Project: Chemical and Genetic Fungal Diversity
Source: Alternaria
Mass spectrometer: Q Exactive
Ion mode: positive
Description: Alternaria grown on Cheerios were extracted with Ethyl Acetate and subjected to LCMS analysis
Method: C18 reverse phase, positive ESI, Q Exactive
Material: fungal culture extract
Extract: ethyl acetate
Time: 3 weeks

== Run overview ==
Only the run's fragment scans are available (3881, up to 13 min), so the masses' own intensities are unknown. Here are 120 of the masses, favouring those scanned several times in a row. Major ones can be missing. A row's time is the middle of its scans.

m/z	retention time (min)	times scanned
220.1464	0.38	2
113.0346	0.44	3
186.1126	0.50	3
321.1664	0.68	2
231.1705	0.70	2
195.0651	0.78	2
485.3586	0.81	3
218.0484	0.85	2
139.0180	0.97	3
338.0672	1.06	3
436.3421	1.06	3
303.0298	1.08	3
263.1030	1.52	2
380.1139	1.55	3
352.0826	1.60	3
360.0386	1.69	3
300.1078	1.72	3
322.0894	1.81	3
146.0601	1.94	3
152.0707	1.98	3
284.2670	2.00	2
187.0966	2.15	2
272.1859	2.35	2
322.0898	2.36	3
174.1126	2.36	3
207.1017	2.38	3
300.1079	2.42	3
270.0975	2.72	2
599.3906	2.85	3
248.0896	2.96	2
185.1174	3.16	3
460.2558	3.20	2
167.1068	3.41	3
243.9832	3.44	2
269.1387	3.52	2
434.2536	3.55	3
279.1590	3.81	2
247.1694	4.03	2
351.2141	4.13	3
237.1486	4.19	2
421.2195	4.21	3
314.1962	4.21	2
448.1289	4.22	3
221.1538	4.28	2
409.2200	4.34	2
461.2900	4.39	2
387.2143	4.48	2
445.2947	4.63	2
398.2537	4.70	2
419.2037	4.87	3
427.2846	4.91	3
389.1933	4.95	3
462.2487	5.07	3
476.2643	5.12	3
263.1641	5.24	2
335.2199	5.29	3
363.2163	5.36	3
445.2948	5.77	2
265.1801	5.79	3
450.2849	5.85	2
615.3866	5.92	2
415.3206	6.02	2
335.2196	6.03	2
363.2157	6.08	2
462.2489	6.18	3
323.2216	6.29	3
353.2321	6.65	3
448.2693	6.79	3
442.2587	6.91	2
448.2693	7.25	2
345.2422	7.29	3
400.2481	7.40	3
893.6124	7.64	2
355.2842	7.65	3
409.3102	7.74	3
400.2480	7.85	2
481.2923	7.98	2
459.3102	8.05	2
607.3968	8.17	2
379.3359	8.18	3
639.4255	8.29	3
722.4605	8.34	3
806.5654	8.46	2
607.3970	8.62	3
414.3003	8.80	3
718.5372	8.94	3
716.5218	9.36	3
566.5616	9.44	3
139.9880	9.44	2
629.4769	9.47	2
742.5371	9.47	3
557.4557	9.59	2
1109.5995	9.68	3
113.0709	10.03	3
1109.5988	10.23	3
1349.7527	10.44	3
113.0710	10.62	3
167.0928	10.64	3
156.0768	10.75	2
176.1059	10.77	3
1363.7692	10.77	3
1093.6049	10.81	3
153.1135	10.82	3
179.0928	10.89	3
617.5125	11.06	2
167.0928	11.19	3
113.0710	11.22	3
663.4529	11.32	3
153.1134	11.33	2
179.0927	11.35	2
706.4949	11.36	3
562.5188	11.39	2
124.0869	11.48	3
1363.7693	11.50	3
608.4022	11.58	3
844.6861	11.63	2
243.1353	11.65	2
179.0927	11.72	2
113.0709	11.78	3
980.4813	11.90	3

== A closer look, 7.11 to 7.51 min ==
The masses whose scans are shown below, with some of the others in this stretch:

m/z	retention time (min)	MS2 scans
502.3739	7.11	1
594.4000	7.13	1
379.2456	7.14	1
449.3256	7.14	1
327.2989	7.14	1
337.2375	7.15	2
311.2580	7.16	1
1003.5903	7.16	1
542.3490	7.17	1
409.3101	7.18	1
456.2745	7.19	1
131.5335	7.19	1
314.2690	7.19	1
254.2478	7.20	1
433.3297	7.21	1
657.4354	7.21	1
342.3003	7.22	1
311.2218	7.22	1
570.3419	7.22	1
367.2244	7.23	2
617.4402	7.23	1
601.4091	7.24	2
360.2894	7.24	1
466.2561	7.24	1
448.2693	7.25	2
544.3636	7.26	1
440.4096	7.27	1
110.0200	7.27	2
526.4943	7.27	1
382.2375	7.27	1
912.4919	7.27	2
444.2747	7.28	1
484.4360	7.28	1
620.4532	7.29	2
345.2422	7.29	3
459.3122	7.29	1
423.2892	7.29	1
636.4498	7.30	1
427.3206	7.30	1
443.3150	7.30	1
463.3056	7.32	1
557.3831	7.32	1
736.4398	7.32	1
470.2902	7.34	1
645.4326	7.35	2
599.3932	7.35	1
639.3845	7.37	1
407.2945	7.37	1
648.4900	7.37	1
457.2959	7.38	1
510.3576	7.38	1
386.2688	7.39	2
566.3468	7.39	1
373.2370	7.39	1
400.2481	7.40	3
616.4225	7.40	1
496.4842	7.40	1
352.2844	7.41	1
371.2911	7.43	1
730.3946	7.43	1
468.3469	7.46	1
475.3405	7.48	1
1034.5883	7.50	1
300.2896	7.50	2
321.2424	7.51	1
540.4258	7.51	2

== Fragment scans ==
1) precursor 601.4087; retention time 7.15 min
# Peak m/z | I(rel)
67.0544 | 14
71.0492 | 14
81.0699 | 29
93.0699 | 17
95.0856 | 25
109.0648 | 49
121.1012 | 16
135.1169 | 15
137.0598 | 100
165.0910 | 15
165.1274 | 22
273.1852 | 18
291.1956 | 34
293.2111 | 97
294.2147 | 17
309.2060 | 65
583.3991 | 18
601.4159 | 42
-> Tentative composition C36H57O7+.
Fragment ions:
67.0544 C5H7+
71.0492 C4H7O+
81.0699 C6H9+
93.0699 C7H9+
95.0856 C7H11+
109.0648 C7H9O+
135.1169 C10H15+
137.0598 C8H9O2+
165.0910 C10H13O2+
165.1274 C11H17O+
273.1852 C18H25O2+
291.1956 C18H27O3+
293.2111 C18H29O3+
309.2060 C18H29O4+
583.3991 C36H55O6+ (H2O lost)
601.4159 C36H57O7+ precursor

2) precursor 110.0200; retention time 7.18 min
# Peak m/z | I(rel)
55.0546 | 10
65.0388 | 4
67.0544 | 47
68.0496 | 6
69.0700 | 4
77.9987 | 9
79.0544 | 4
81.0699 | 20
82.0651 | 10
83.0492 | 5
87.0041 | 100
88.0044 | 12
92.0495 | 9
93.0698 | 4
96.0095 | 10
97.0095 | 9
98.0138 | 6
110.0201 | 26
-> Likely inorganic or metal-containing ion. A better scan would help confirm this.

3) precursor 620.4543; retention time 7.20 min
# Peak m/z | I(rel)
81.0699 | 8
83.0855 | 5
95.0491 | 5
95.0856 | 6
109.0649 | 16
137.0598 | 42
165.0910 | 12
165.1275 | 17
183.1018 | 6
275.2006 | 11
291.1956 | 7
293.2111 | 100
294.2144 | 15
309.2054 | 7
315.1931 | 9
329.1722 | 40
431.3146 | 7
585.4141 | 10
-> Ion C36H62NO7+, likely [M+NH4]+ of C36H58O7; structure open.
Fragment ions:
81.0699 C6H9+
83.0855 C6H11+
95.0491 C6H7O+
95.0856 C7H11+
109.0649 C7H9O+
137.0598 C8H9O2+
165.0910 C10H13O2+
165.1275 C11H17O+
183.1018 C10H15O3+
275.2006 C18H27O2+
291.1956 C18H27O3+
293.2111 C18H29O3+
309.2054 C18H29O4+
431.3146 C27H43O4+ (C9H19NO3 lost)
585.4141 C36H57O6+ (H2O + NH3 lost)

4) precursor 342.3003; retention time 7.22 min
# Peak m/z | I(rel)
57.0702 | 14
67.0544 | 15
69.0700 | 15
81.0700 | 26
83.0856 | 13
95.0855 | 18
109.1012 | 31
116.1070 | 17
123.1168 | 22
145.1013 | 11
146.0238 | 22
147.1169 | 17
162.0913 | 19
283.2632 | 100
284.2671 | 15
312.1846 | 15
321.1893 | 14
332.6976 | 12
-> Ion C20H40NO3+, likely [M+NH4]+ of C20H36O3; structure open.
Fragment ions:
57.0702 C4H9+
67.0544 C5H7+
69.0700 C5H9+
81.0700 C6H9+
83.0856 C6H11+
95.0855 C7H11+
109.1012 C8H13+
123.1168 C9H15+
145.1013 C11H13+
147.1169 C11H15+
283.2632 C18H35O2+ (C2H5NO lost)

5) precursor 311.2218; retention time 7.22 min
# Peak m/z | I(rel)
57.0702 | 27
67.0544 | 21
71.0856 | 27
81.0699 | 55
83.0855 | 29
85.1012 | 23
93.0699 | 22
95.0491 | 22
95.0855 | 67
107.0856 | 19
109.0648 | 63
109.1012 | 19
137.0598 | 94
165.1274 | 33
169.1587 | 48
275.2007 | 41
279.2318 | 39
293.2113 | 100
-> Ion C18H31O4+, likely [M+H]+ of C18H30O4; structure open.
Fragment ions:
57.0702 C4H9+
67.0544 C5H7+
71.0856 C5H11+
81.0699 C6H9+
83.0855 C6H11+
85.1012 C6H13+
93.0699 C7H9+
95.0491 C6H7O+
95.0855 C7H11+
107.0856 C8H11+
109.0648 C7H9O+
109.1012 C8H13+
137.0598 C8H9O2+ (C10H22O2 lost)
165.1274 C11H17O+ (C7H14O3 lost)
169.1587 C11H21O+ (C7H10O3 lost)
275.2007 C18H27O2+ (2 H2O lost)
293.2113 C18H29O3+ (H2O lost)

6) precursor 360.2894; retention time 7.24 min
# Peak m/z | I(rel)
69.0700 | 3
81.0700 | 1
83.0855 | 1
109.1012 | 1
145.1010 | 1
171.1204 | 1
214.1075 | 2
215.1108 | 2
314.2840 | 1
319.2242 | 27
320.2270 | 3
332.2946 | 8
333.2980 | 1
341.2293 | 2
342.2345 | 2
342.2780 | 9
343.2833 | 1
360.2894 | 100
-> Ion formula C23H38NO2+; adduct and structure open. A better scan would help confirm this.

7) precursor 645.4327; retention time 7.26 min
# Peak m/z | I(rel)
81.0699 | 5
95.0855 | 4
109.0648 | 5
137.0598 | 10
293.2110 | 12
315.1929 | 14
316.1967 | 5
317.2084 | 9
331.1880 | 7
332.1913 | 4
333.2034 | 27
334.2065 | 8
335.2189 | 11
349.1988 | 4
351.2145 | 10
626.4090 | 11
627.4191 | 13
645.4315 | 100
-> Ion C36H62NaO8+, likely [M+Na]+ of C36H62O8; structure open.
Fragment ions:
81.0699 C6H9+
95.0855 C7H11+
109.0648 C7H9O+
137.0598 C8H9O2+
293.2110 C18H29O3+
315.1929 C18H28NaO3+
317.2084 C18H30NaO3+
331.1880 C18H28NaO4+
333.2034 C18H30NaO4+
335.2189 C18H32NaO4+
349.1988 C18H30NaO5+
351.2145 C18H32NaO5+
645.4315 C36H62NaO8+ precursor

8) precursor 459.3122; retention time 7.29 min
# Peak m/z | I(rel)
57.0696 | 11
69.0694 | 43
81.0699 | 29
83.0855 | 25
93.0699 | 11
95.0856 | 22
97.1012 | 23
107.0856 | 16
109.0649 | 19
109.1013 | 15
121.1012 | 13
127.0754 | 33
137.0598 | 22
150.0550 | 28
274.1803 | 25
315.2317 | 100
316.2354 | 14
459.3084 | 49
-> Ion C28H43O5+, likely [M+H]+ of C28H42O5; structure open.
Structure candidates for C28H42O5 [M+H]+, most likely first:
Chaxine B, CC(C)C(C)C=CC(C)C1CCC2C(=CC(=O)OC3(C)CCC(O)CC3=O)C(=O)CCC21C, p=19%
CC(C)C(C)C=CC(C)C1CCC2C(=CC(=O)OC3CCC(C)(O)C(=O)C3)C(=O)CCC21C, p=12%
something else, p=69%
Fragment ions:
57.0696 C4H9+
69.0694 C5H9+
81.0699 C6H9+
83.0855 C6H11+
93.0699 C7H9+
95.0856 C7H11+
97.1012 C7H13+
107.0856 C8H11+
109.0649 C7H9O+
109.1013 C8H13+
127.0754 C7H11O2+
137.0598 C8H9O2+
315.2317 C21H31O2+ (C7H12O3 lost)
459.3084 C28H43O5+ precursor

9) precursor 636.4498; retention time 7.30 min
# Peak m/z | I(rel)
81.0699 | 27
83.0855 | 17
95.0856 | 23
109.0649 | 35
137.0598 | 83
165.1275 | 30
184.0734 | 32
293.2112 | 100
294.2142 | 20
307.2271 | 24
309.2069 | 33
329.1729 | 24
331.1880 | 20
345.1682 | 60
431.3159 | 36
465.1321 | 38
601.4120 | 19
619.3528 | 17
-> Neutral losses: H2O + NH3 to 601.4120. Fragments with one fitting formula: 165.1275 C11H17O+, 137.0598 C8H9O2+, 109.0649 C7H9O+, 95.0856 C7H11+, 83.0855 C6H11+, 81.0699 C6H9+.

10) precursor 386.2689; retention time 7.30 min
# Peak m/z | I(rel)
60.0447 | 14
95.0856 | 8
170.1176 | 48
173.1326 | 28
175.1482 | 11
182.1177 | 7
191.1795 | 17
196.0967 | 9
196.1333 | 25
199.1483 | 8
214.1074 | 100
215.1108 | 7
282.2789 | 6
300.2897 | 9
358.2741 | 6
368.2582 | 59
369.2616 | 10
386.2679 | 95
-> Ion C24H36NO3+, likely [M+H]+ of C24H35NO3; structure open.
Fragment ions:
60.0447 C2H6NO+
95.0856 C7H11+
170.1176 C9H16NO2+
173.1326 C13H17+
175.1482 C13H19+
182.1177 C10H16NO2+
191.1795 C14H23+ (C10H13NO3 lost)
196.0967 C10H14NO3+ (C14H22 lost)
196.1333 C11H18NO2+ (C13H18O lost)
199.1483 C15H19+ (C9H17NO3 lost)
358.2741 C23H36NO2+ (CO lost)
368.2582 C24H34NO2+ (H2O lost)
386.2679 C24H36NO3+ precursor

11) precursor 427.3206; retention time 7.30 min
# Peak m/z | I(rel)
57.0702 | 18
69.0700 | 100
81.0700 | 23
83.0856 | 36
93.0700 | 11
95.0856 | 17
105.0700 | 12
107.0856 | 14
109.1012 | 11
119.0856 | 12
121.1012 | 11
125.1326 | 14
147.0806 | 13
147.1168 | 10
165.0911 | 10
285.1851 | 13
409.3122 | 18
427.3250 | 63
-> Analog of Ergosterol peroxide (CC(C)C(C)C=CC(C)C1CCC2C1(C)CCC1C23C=CC2(CC(O)CCC12C)OO3); mass difference -2.0157, -H2. Ion C28H43O3+, neutral C28H42O3. Treat the relationship as a lead only.
Fragment ions:
57.0702 C4H9+
69.0700 C5H9+
81.0700 C6H9+
83.0856 C6H11+
93.0700 C7H9+
95.0856 C7H11+
105.0700 C8H9+
107.0856 C8H11+
109.1012 C8H13+
119.0856 C9H11+
147.0806 C10H11O+
147.1168 C11H15+
427.3250 C28H43O3+ precursor

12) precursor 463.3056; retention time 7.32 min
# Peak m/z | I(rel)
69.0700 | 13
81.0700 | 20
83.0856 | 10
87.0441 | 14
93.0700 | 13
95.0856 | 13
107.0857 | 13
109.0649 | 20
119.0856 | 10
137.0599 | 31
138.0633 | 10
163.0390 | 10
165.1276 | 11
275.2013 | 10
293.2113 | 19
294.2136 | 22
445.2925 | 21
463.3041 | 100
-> Ion formula C27H43O6+; adduct and structure open.
Structure candidates for C27H42O6 [M+H]+, most likely first:
CC1CCC2(OC1)OC1CC3C4COC(=O)C5CC(O)C(O)CC5(C)C4CCC3(C)C1C2C, p=7%
CC1CCC2(OC1)OC1C(O)C3C4CC(=O)C5CC(O)C(O)CC5(C)C4CCC3(C)C1C2C, p=5%
CC1CCC2(OC1)OC1CC3C4C(O)C=C5CC(O)CCC5(C)C4CC(O)C3(C)C1C2CO, p=4%
something else, p=84%
Fragment ions:
69.0700 C5H9+
81.0700 C6H9+
83.0856 C6H11+
87.0441 C4H7O2+
93.0700 C7H9+
95.0856 C7H11+
107.0857 C8H11+
109.0649 C7H9O+
119.0856 C9H11+
137.0599 C8H9O2+
163.0390 C9H7O3+
165.1276 C11H17O+
275.2013 C18H27O2+ (C9H16O4 lost)
293.2113 C18H29O3+ (C9H14O3 lost)
463.3041 C27H43O6+ precursor

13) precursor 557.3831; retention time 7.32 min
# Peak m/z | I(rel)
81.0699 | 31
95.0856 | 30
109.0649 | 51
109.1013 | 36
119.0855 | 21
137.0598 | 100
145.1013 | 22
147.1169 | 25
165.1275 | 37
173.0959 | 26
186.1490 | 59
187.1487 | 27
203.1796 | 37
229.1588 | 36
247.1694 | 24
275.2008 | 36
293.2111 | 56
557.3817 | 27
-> Tentative composition C34H53O6+.
Fragment ions:
81.0699 C6H9+
95.0856 C7H11+
109.0649 C7H9O+
109.1013 C8H13+
119.0855 C9H11+
137.0598 C8H9O2+
145.1013 C11H13+
147.1169 C11H15+
165.1275 C11H17O+
173.0959 C12H13O+
187.1487 C14H19+
203.1796 C15H23+
229.1588 C16H21O+
247.1694 C16H23O2+
275.2008 C18H27O2+
293.2111 C18H29O3+
557.3817 C34H53O6+ precursor

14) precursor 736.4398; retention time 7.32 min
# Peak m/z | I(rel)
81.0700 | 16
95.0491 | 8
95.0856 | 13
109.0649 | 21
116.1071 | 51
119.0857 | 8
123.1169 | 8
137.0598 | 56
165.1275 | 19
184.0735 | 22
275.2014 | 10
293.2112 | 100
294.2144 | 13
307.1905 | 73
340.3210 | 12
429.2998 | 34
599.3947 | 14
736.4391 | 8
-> Fragments with one fitting formula: 165.1275 C11H17O+, 137.0598 C8H9O2+, 123.1169 C9H15+, 119.0857 C9H11+, 116.1071 C6H14NO+, 109.0649 C7H9O+, 95.0856 C7H11+, 95.0491 C6H7O+, 81.0700 C6H9+.

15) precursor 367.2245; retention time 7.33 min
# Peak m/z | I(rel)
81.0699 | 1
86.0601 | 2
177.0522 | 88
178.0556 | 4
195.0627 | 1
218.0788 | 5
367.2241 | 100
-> Tentative composition C22H32NaO3+. Likely class: Prenol lipids.
Structure candidates for C22H32O3 [M+Na]+, most likely first:
Tricycloalternarene 4a, COC1CCC(=O)C2=C1OC1(C)CC=C(C(C)CCC=C(C)C)C1C2, p=19%
Tricycloalternarene 4b, COC1CCC2=C(CC3C(C(C)CCC=C(C)C)=CCC3(C)O2)C1=O, p=16%
something else, p=65%
Fragment ions:
177.0522 C8H10NaO3+ (C14H22 lost)
367.2241 C22H32NaO3+ precursor

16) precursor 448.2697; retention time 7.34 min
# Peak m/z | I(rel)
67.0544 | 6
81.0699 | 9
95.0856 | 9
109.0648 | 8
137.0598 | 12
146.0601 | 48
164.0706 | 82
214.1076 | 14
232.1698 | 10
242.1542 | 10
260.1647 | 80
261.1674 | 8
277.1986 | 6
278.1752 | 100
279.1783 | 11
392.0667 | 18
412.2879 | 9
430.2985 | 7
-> Candidate ion formulas, none certain: C25H38NO6+ 0.53. Under C25H38NO6+: fragment formulas: 278.1752 C16H24NO3+, 260.1647 C16H22NO2+, 242.1542 C16H20NO+, 232.1698 C15H22NO+, 214.1076 C10H16NO4+, 164.0706 C9H10NO2+, 146.0601 C9H8NO+, 137.0598 C8H9O2+, 109.0648 C7H9O+, 95.0856 C7H11+, 81.0699 C6H9+, 67.0544 C5H7+.

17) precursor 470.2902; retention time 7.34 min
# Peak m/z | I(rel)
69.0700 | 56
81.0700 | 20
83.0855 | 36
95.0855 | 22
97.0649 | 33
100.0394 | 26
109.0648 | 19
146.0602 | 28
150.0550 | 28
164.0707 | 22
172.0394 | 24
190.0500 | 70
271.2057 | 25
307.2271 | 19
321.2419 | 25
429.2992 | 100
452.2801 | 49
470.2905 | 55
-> Ion formula C28H40NO5+; adduct and structure open. A better scan would help confirm this.
Fragment ions:
69.0700 C5H9+
81.0700 C6H9+
83.0855 C6H11+
95.0855 C7H11+
97.0649 C6H9O+
100.0394 C4H6NO2+
109.0648 C7H9O+
146.0602 C9H8NO+
150.0550 C8H8NO2+
164.0707 C9H10NO2+
172.0394 C10H6NO2+
190.0500 C10H8NO3+
271.2057 C19H27O+ (C9H13NO4 lost)
307.2271 C19H31O3+ (C9H9NO2 lost)
321.2419 C20H33O3+ (C8H7NO2 lost)
452.2801 C28H38NO4+ (H2O lost)
470.2905 C28H40NO5+ precursor

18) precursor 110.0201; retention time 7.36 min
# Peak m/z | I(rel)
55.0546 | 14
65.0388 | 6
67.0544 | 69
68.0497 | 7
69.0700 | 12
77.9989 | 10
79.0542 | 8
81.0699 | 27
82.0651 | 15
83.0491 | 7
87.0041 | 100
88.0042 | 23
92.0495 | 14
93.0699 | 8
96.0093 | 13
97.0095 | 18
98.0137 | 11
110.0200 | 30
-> Likely inorganic or metal-containing ion. A better scan would help confirm this.

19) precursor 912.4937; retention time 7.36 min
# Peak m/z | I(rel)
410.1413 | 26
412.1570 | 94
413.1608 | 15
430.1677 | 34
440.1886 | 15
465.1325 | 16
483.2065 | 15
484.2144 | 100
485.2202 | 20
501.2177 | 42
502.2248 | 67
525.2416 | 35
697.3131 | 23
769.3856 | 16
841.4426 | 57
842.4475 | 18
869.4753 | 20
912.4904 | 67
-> Unknown.

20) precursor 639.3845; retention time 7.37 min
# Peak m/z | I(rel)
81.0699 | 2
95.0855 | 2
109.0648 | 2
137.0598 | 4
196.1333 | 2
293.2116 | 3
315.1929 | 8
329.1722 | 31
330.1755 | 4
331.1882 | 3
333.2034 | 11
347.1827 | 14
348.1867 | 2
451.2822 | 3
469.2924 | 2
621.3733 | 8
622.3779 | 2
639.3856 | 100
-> Tentative composition C36H56NaO8+. This ion alone may not settle the call.
Fragment ions:
81.0699 C6H9+
95.0855 C7H11+
109.0648 C7H9O+
137.0598 C8H9O2+
293.2116 C18H29O3+
315.1929 C18H28NaO3+
329.1722 C18H26NaO4+
331.1882 C18H28NaO4+
333.2034 C18H30NaO4+
347.1827 C18H28NaO5+
451.2822 C27H40NaO4+ (C9H16O4 lost)
469.2924 C27H42NaO5+ (C9H14O3 lost)
639.3856 C36H56NaO8+ precursor

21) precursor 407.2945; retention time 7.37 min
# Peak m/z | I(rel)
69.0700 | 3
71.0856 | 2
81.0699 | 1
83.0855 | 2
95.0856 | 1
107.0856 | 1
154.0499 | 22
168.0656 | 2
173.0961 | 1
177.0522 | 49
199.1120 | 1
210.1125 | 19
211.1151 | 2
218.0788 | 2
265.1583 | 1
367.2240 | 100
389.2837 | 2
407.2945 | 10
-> Tentative composition C28H39O2+. This ion alone may not settle the call. Some main peaks are unassigned, so the spectrum may be mixed.

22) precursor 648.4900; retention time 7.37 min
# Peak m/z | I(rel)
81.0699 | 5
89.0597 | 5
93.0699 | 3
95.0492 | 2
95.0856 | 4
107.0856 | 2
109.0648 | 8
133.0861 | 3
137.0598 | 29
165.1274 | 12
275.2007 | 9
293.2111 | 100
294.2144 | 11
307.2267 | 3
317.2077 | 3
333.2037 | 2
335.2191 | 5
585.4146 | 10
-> Fragments with one fitting formula: 165.1274 C11H17O+, 137.0598 C8H9O2+, 109.0648 C7H9O+, 89.0597 C4H9O2+.

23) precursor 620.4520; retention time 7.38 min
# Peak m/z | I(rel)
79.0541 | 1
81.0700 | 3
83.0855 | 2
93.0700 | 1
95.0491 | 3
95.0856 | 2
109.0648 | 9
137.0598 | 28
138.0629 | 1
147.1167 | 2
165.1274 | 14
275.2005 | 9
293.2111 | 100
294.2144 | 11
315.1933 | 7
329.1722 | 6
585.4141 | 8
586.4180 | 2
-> Ion C36H62NO7+, likely [M+NH4]+ of C36H58O7; structure open.
Fragment ions:
109.0648 C7H9O+
137.0598 C8H9O2+
165.1274 C11H17O+
275.2005 C18H27O2+
293.2111 C18H29O3+
585.4141 C36H57O6+ (H2O + NH3 lost)

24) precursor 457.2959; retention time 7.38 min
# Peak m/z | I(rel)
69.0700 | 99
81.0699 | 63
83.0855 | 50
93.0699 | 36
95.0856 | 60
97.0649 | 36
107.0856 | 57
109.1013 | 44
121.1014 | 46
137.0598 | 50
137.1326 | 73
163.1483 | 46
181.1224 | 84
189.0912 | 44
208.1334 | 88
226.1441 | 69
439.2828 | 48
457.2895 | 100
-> Fragments with one fitting formula: 163.1483 C12H19+, 137.1326 C10H17+, 109.1013 C8H13+, 107.0856 C8H11+, 97.0649 C6H9O+, 95.0856 C7H11+, 93.0699 C7H9+, 83.0855 C6H11+, 81.0699 C6H9+, 69.0700 C5H9+.

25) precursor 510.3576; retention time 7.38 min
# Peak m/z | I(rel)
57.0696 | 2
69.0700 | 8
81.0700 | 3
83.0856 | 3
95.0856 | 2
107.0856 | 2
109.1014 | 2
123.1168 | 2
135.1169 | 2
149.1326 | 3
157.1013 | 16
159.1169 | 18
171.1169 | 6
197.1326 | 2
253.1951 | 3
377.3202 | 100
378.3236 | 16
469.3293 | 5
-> Tentative composition C32H48NO4+.
Fragment ions:
69.0700 C5H9+
157.1013 C12H13+
159.1169 C12H15+
171.1169 C13H15+
377.3202 C28H41+ (C4H7NO4 lost)

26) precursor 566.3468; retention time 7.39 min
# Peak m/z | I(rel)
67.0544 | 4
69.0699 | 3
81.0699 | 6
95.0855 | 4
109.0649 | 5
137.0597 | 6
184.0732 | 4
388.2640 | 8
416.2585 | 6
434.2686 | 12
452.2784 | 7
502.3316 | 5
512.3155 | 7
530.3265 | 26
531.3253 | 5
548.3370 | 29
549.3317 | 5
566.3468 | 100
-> Tentative composition C32H49NNaO6+. This ion alone may not settle the call.

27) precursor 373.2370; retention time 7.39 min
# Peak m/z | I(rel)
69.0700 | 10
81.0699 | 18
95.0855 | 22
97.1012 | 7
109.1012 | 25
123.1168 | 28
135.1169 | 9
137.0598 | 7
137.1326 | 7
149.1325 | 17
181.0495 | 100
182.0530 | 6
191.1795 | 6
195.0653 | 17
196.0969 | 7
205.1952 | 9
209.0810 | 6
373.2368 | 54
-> Ion formula C23H33O4+; adduct and structure open.
Fragment ions:
69.0700 C5H9+
81.0699 C6H9+
95.0855 C7H11+
97.1012 C7H13+
109.1012 C8H13+
123.1168 C9H15+
135.1169 C10H15+
137.0598 C8H9O2+
137.1326 C10H17+
149.1325 C11H17+
181.0495 C9H9O4+ (C14H24 lost)
191.1795 C14H23+ (C9H10O4 lost)
195.0653 C10H11O4+ (C13H22 lost)
205.1952 C15H25+ (C8H8O4 lost)
209.0810 C11H13O4+ (C12H20 lost)
373.2368 C23H33O4+ precursor

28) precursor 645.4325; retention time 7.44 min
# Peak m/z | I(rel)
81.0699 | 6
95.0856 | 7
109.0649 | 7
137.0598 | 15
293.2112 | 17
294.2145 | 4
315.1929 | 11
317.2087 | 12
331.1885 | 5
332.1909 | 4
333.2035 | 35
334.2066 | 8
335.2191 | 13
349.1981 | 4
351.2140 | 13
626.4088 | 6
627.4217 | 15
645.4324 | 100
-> Ion C36H62NaO8+, likely [M+Na]+ of C36H62O8; structure open.
Fragment ions:
81.0699 C6H9+
95.0856 C7H11+
109.0649 C7H9O+
137.0598 C8H9O2+
293.2112 C18H29O3+
315.1929 C18H28NaO3+
317.2087 C18H30NaO3+
331.1885 C18H28NaO4+
333.2035 C18H30NaO4+
335.2191 C18H32NaO4+
349.1981 C18H30NaO5+
351.2140 C18H32NaO5+
627.4217 C36H60NaO7+ (H2O lost)
645.4324 C36H62NaO8+ precursor

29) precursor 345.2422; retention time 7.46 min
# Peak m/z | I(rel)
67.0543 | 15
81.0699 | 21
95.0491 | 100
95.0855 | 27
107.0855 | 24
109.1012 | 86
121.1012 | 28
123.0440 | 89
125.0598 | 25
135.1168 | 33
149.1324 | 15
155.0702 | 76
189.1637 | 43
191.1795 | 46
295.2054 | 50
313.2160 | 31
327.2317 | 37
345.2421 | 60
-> Ion formula C22H33O3+; adduct and structure open. Likely class: Prenol lipids.
Fragment ions:
67.0543 C5H7+
81.0699 C6H9+
95.0491 C6H7O+
95.0855 C7H11+
107.0855 C8H11+
109.1012 C8H13+
123.0440 C7H7O2+
125.0598 C7H9O2+
135.1168 C10H15+
149.1324 C11H17+ (C11H16O3 lost)
155.0702 C8H11O3+ (C14H22 lost)
189.1637 C14H21+ (C8H12O3 lost)
191.1795 C14H23+ (C8H10O3 lost)
295.2054 C21H27O+
313.2160 C21H29O2+ (CH4O lost)
327.2317 C22H31O2+ (H2O lost)
345.2421 C22H33O3+ precursor

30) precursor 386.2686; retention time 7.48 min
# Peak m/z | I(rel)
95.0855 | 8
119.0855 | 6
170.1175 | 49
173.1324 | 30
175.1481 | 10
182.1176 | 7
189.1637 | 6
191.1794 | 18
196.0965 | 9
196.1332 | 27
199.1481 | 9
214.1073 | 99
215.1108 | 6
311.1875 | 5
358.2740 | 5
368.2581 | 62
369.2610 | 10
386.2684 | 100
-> Ion C24H36NO3+, likely [M+H]+ of C24H35NO3; structure open.
Fragment ions:
95.0855 C7H11+
119.0855 C9H11+
170.1175 C9H16NO2+
173.1324 C13H17+
175.1481 C13H19+
182.1176 C10H16NO2+
189.1637 C14H21+ (C10H15NO3 lost)
191.1794 C14H23+ (C10H13NO3 lost)
196.0965 C10H14NO3+ (C14H22 lost)
196.1332 C11H18NO2+ (C13H18O lost)
199.1481 C15H19+ (C9H17NO3 lost)
358.2740 C23H36NO2+ (CO lost)
368.2581 C24H34NO2+ (H2O lost)
386.2684 C24H36NO3+ precursor

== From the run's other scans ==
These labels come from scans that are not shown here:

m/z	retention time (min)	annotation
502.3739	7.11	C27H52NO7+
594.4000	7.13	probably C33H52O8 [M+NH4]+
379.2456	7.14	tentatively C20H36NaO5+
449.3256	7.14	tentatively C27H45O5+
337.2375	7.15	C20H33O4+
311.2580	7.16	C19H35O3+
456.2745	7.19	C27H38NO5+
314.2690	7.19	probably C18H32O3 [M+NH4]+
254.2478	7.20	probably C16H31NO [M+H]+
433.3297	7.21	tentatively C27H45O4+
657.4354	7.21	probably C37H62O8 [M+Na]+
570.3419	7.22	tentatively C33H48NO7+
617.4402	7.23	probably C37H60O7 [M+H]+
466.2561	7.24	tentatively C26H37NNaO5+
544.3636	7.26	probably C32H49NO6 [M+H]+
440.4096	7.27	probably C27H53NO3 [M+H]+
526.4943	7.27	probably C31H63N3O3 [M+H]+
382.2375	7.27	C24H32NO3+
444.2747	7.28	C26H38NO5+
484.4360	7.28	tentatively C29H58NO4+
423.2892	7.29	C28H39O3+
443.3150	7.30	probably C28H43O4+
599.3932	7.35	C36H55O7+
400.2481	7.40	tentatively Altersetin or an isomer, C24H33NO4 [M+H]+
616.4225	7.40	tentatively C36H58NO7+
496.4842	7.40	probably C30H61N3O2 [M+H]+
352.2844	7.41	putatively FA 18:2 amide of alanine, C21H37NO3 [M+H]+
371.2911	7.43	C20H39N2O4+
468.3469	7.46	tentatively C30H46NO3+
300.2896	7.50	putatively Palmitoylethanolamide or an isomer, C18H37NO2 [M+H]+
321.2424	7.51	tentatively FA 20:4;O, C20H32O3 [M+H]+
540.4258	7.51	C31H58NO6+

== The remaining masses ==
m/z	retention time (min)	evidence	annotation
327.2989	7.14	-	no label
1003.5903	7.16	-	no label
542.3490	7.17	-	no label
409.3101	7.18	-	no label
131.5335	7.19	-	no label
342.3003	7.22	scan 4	probably C20H36O3 [M+NH4]+
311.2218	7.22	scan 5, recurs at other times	probably C18H30O4 [M+H]+ (perhaps background, or a peak's tail)
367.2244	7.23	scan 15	tentatively C22H32NaO3+
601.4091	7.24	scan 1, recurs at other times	tentatively C36H57O7+ (perhaps background, or a peak's tail)
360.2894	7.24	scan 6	probably C23H38NO2+
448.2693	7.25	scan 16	no label
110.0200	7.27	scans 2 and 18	probably an inorganic or metal-containing ion
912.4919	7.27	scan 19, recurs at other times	no label (perhaps background, or a peak's tail)
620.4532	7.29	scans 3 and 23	probably C36H58O7 [M+NH4]+
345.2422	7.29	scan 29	C22H33O3+
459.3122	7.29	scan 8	probably C28H42O5 [M+H]+
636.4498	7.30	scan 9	no label
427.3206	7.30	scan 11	C28H43O3+
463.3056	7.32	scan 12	C27H43O6+
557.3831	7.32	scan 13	tentatively C34H53O6+
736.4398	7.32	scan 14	no label
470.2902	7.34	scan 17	probably C28H40NO5+
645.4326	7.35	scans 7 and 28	probably C36H62O8 [M+Na]+
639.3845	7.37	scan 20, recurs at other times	tentatively C36H56NaO8+ (perhaps background, or a peak's tail)
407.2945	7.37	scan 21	tentatively C28H39O2+ (the spectrum may be mixed)
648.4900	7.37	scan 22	no label
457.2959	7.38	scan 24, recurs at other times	no label (perhaps background, or a peak's tail)
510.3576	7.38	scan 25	tentatively C32H48NO4+
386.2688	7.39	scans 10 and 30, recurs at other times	probably C24H35NO3 [M+H]+ (perhaps background, or a peak's tail)
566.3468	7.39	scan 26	tentatively C32H49NNaO6+
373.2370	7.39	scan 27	C23H33O4+
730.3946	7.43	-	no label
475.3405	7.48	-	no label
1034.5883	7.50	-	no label